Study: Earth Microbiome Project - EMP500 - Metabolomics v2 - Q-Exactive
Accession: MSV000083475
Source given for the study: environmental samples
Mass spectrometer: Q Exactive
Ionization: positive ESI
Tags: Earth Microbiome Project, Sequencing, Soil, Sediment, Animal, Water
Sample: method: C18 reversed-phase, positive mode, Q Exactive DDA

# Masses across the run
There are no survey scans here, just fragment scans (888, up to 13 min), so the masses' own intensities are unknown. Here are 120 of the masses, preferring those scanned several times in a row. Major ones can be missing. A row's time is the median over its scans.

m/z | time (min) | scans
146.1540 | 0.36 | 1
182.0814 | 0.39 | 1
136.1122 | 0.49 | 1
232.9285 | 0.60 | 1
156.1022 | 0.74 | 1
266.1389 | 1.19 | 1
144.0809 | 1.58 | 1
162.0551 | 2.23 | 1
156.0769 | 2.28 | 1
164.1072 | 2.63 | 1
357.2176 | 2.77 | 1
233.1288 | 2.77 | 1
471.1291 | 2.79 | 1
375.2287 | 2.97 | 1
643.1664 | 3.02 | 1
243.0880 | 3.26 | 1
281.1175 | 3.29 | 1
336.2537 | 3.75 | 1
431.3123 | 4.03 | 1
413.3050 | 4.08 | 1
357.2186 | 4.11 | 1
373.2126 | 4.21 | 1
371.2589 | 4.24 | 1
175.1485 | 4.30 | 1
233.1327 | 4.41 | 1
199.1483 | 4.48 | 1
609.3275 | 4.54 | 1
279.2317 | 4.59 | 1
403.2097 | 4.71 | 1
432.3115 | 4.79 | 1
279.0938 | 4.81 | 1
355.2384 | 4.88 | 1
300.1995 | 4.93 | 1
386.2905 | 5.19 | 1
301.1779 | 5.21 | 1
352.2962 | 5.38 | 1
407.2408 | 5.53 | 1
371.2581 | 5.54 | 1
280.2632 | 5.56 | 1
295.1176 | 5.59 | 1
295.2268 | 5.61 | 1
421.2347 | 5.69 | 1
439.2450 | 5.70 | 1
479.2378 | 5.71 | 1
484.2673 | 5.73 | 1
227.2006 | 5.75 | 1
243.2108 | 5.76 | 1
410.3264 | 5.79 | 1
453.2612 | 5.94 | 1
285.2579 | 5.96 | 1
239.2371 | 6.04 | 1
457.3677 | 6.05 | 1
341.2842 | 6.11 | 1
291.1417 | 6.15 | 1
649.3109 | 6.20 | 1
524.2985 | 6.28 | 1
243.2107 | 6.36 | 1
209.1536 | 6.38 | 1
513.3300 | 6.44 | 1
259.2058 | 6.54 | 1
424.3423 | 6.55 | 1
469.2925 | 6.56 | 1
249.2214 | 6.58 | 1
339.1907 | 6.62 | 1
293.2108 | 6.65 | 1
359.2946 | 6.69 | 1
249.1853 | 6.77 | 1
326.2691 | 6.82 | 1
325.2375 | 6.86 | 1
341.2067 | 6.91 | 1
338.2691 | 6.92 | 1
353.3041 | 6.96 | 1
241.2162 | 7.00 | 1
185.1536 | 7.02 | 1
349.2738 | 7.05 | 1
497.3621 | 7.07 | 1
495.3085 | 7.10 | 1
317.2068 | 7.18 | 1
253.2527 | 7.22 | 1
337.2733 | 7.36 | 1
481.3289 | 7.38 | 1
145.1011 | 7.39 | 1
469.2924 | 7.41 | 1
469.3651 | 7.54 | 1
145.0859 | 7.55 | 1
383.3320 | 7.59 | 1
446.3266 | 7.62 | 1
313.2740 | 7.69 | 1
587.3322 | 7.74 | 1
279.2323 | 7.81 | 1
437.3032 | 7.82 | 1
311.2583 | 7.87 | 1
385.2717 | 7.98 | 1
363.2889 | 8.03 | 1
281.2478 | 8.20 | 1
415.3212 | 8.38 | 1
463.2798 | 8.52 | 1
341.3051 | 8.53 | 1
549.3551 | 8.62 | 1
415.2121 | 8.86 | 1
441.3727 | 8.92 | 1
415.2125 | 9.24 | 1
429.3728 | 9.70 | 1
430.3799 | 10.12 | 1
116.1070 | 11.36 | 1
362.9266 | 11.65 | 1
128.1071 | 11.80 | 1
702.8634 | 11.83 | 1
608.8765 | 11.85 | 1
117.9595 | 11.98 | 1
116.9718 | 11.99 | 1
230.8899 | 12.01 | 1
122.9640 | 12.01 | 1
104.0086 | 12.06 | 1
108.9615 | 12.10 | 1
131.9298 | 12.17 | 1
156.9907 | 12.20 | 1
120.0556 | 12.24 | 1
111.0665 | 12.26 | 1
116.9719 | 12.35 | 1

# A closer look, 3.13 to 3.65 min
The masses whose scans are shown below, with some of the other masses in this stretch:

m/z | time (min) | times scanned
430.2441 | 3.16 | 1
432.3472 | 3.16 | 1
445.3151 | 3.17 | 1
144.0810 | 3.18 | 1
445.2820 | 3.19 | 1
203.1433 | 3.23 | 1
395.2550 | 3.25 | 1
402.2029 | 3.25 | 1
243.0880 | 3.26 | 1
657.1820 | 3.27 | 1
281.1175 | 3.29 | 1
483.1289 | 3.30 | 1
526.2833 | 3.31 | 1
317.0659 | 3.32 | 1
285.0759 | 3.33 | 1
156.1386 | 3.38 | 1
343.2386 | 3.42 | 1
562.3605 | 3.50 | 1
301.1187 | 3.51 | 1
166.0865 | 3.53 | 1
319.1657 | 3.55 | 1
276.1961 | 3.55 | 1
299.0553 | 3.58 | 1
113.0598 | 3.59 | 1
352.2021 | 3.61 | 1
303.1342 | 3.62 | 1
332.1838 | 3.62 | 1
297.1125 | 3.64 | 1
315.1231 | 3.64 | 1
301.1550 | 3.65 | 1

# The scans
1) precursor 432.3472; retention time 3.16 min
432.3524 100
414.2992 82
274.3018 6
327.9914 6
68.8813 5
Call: Tentative composition C27H46NO3+.

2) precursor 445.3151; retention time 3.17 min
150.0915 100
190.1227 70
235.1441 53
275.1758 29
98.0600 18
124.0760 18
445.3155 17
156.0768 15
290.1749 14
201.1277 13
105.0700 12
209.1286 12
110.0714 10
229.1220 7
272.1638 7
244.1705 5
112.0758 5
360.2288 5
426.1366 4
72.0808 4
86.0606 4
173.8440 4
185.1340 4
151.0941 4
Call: Fragments with one fitting formula: 156.0768 C6H10N3O2+, 150.0915 C9H12NO+, 124.0760 C7H10NO+, 110.0714 C5H8N3+, 105.0700 C8H9+, 98.0600 C5H8NO+.

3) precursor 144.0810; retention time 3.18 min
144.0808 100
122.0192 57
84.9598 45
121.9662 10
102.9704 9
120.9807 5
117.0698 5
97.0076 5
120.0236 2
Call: Composition C10H10N+; not identified further. This ion alone may not settle the call. Some main peaks are unassigned, so the spectrum may be mixed.

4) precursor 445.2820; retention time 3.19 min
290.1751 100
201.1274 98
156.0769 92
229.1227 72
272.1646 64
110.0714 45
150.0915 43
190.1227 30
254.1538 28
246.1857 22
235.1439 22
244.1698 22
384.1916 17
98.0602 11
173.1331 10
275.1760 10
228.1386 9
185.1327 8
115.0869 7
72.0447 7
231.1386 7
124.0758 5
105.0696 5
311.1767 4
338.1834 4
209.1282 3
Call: Fragments with one fitting formula: 173.1331 C13H17+, 156.0769 C6H10N3O2+, 150.0915 C9H12NO+, 124.0758 C7H10NO+, 115.0869 C5H11N2O+, 110.0714 C5H8N3+, 98.0602 C5H8NO+, 72.0447 C3H6NO+. Often a marker: 110.0714 (histidine immonium); isomers are possible.

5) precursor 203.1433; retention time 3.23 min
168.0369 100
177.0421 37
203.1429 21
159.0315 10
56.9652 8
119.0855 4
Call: Tentative composition C14H19O+. Some main peaks are unassigned, so the spectrum may be mixed.

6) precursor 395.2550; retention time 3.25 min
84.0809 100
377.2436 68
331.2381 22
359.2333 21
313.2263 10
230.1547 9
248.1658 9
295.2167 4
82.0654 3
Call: Tentative composition C21H35N2O5+. Estimated probability 0.62.
Assigned peaks: 84.0809 C5H10N+; 230.1547 C15H20NO+; 331.2381 C20H31N2O2+ loss of CH2O2 + H2O; 359.2333 C21H31N2O3+ loss of 2 H2O; 377.2436 C21H33N2O4+ loss of H2O

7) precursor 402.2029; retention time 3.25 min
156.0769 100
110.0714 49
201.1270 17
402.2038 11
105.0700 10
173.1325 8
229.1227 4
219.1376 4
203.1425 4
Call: Tentative composition C21H28N3O5+. Estimated probability 0.76.
Candidates for C21H27N3O5 [M+H]+, with the chance of each: CC(C=CC1(O)C(C)=CC(=O)CC1(C)C)=CC(=O)NC(Cc1cnc[nH]1)C(=O)O: 0.08; CC(c1ccccc1)N1C(=O)C2CN(C(=O)CC(C)(C)CC(=O)O)CCN2C1=O: 0.03; other: 0.89
Assigned peaks: 105.0700 C8H9+; 110.0714 C5H8N3+; 156.0769 C6H10N3O2+; 173.1325 C13H17+; 201.1270 C14H17O+; 229.1227 C15H17O2+; 402.2038 precursor

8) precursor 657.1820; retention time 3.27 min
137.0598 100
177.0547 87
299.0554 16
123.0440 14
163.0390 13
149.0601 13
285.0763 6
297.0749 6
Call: Composition C32H33O15+; not identified further. Estimated probability 0.96.
Assigned peaks: 123.0440 C7H7O2+; 137.0598 C8H9O2+; 149.0601 C9H9O2+; 163.0390 C9H7O3+; 177.0547 C10H9O3+; 285.0763 C16H13O5+; 299.0554 C16H11O6+

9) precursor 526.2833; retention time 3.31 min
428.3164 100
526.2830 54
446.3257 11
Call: Tentative composition C27H44NO7S+. Estimated probability 0.73.
Assigned peaks: 428.3164 C27H42NO3+ loss of H2O4S; 446.3257 C27H44NO4+ loss of SO3; 526.2830 precursor

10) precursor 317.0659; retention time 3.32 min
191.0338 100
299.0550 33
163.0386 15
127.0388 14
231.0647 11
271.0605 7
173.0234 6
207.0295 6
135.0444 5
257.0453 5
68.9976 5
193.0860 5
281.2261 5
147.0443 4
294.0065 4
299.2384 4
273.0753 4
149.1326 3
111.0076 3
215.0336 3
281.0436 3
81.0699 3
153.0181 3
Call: Composition C16H13O7+; not identified further. Estimated probability 0.99.
Assigned peaks: 68.9976 C3HO2+; 127.0388 C6H7O3+; 135.0444 C8H7O2+; 147.0443 C9H7O2+; 163.0386 C9H7O3+; 191.0338 C10H7O4+; 207.0295 C10H7O5+; 231.0647 C13H11O4+ loss of C3H2O3; 257.0453 C14H9O5+ loss of C2H4O2; 271.0605 C15H11O5+ loss of CH2O2; 299.0550 C16H11O6+ loss of H2O

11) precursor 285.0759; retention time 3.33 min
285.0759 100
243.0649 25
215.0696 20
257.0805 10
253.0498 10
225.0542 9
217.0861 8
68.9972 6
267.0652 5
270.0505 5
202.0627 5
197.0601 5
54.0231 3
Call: Ion C16H13O5+, likely [M+H]+ of C16H12O5; structure open. Estimated probability 0.88.
Assigned peaks: 68.9972 C3HO2+; 197.0601 C13H9O2+ loss of C3H4O3; 202.0627 C12H10O3+•; 215.0696 C13H11O3+ loss of C3H2O2; 225.0542 C14H9O3+ loss of C2H4O2; 243.0649 C14H11O4+ loss of C2H2O; 253.0498 C15H9O4+ loss of CH4O; 257.0805 C15H13O4+ loss of CO; 267.0652 C16H11O4+ loss of H2O; 285.0759 precursor

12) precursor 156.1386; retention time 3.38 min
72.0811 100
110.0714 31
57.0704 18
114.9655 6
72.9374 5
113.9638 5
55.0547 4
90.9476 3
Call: Ion C9H18NO+, likely [M+H]+ of C9H17NO; structure open. Estimated probability 0.70.
Assigned peaks: 57.0704 C4H9+ loss of C5H9NO; 72.0811 C4H10N+ loss of C5H8O

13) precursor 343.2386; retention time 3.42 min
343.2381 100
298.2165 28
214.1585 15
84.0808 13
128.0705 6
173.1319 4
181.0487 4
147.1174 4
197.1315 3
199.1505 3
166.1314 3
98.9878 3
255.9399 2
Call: Losses from the precursor: CH3NO to 298.2165. Formula candidates: C21H31N2O2+ 0.66. The first would be C21H30N2O2 as [M+H]+. If C21H31N2O2+: fragment formulas: 298.2165 C20H28NO+, 214.1585 C15H20N+, 173.1319 C13H17+, 147.1174 C11H15+, 128.0705 C6H10NO2+, 84.0808 C5H10N+.

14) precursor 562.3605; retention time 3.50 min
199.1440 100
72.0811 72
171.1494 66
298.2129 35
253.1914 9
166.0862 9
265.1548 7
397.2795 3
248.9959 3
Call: Ion C29H48N5O6+, likely [M+H]+ of C29H47N5O6; structure open. Estimated probability 0.99.
Candidates for C29H47N5O6 [M+H]+, with the chance of each: CC(C)C(N)C(=O)NC(C(=O)NC(C(=O)NC(C(=O)NC(C=O)Cc1ccc(O)cc1)C(C)C)C(C)C)C(C)C: 0.27; CC(C)C(N)C(=O)NC(C(=O)NC(C(=O)NC(C(=O)NC(Cc1ccccc1)C(=O)O)C(C)C)C(C)C)C(C)C (in silico): 0.11; other: 0.62
Assigned peaks: 72.0811 C4H10N+; 166.0862 C9H12NO2+; 171.1494 C9H19N2O+; 199.1440 C10H19N2O2+; 253.1914 C14H25N2O2+; 265.1548 C14H21N2O3+; 298.2129 C15H28N3O3+

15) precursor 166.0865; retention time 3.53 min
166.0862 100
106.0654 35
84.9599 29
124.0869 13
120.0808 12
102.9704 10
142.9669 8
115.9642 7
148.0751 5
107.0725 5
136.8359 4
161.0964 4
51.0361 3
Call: Ion C9H12NO2+, likely [M+H]+ of C9H11NO2; structure open.

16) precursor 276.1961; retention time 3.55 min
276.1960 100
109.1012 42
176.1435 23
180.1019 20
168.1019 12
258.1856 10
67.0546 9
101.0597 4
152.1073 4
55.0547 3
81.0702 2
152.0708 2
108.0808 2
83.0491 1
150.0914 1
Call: Composition C17H26NO2+; not identified further. Estimated probability 0.99.
Assigned peaks: 55.0547 C4H7+; 67.0546 C5H7+; 81.0702 C6H9+; 101.0597 C5H9O2+; 109.1012 C8H13+; 152.1073 C9H14NO+; 168.1019 C9H14NO2+; 176.1435 C12H18N+; 180.1019 C10H14NO2+ loss of C7H12; 258.1856 C17H24NO+ loss of H2O; 276.1960 precursor

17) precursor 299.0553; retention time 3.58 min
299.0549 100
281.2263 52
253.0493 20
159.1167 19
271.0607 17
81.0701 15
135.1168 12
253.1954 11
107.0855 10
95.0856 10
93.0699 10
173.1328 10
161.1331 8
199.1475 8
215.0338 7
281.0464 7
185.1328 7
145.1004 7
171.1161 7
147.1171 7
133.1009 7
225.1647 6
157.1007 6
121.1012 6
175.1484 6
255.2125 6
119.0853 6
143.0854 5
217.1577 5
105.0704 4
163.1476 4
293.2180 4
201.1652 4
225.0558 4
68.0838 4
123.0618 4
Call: Tentative composition C16H11O6+.

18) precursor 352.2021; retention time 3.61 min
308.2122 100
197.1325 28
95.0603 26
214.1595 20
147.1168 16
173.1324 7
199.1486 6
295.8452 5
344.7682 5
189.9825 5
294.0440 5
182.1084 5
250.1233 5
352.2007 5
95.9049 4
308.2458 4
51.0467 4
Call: Ion C21H26N3O2+, likely [M+H]+ of C21H25N3O2; structure open. Estimated probability 0.85.
Assigned peaks: 95.0603 C5H7N2+; 147.1168 C11H15+; 173.1324 C13H17+; 197.1325 C15H17+; 199.1486 C15H19+; 214.1595 C15H20N+; 250.1233 C17H16NO+; 308.2122 C20H26N3+ loss of CO2; 352.2007 precursor

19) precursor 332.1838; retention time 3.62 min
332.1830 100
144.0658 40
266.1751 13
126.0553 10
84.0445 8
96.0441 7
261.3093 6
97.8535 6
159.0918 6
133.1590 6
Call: Tentative composition C17H27NNaO4+. Estimated probability 0.62.
Assigned peaks: 84.0445 C4H6NO+; 96.0441 C5H6NO+; 126.0553 C6H8NO2+; 144.0658 C6H10NO3+; 266.1751 C15H24NO3+ loss of C2H3NaO; 332.1830 precursor

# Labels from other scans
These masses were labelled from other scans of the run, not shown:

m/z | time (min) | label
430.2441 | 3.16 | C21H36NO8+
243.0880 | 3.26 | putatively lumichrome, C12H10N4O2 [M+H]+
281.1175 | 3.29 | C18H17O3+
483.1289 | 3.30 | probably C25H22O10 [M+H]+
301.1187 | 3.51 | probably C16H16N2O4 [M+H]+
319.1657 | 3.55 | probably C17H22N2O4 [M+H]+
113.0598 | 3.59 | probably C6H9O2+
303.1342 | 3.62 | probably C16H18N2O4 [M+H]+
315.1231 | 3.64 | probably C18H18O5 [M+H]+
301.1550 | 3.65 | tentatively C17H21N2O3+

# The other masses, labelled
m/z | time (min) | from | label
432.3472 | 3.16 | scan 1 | tentatively C27H46NO3+
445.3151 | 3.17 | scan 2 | unknown
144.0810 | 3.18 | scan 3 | probably C10H10N+ (the spectrum may be mixed)
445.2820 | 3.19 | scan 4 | unknown
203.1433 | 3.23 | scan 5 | tentatively C14H19O+ (the spectrum may be mixed)
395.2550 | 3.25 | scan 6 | tentatively C21H35N2O5+
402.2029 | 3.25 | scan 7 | tentatively C21H28N3O5+
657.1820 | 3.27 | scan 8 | C32H33O15+
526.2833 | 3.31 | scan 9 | tentatively C27H44NO7S+
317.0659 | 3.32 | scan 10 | C16H13O7+
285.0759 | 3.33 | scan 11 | probably C16H12O5 [M+H]+
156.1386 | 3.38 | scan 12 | probably C9H17NO [M+H]+
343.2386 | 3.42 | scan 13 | unknown
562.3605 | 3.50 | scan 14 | probably C29H47N5O6 [M+H]+
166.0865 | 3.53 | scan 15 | probably C9H11NO2 [M+H]+
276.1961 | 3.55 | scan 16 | C17H26NO2+
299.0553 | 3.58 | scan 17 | tentatively C16H11O6+
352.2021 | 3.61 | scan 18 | probably C21H25N3O2 [M+H]+
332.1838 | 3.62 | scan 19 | tentatively C17H27NNaO4+
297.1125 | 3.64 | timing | probably [M+H-H2O]+ of the molecule that gives 315.1231 (C18H18O5)

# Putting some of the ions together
- At 3.64 min, 2 masses probably come from one molecule, C18H18O5: 315.1231 [M+H]+ and 297.1125 [M+H-H2O]+.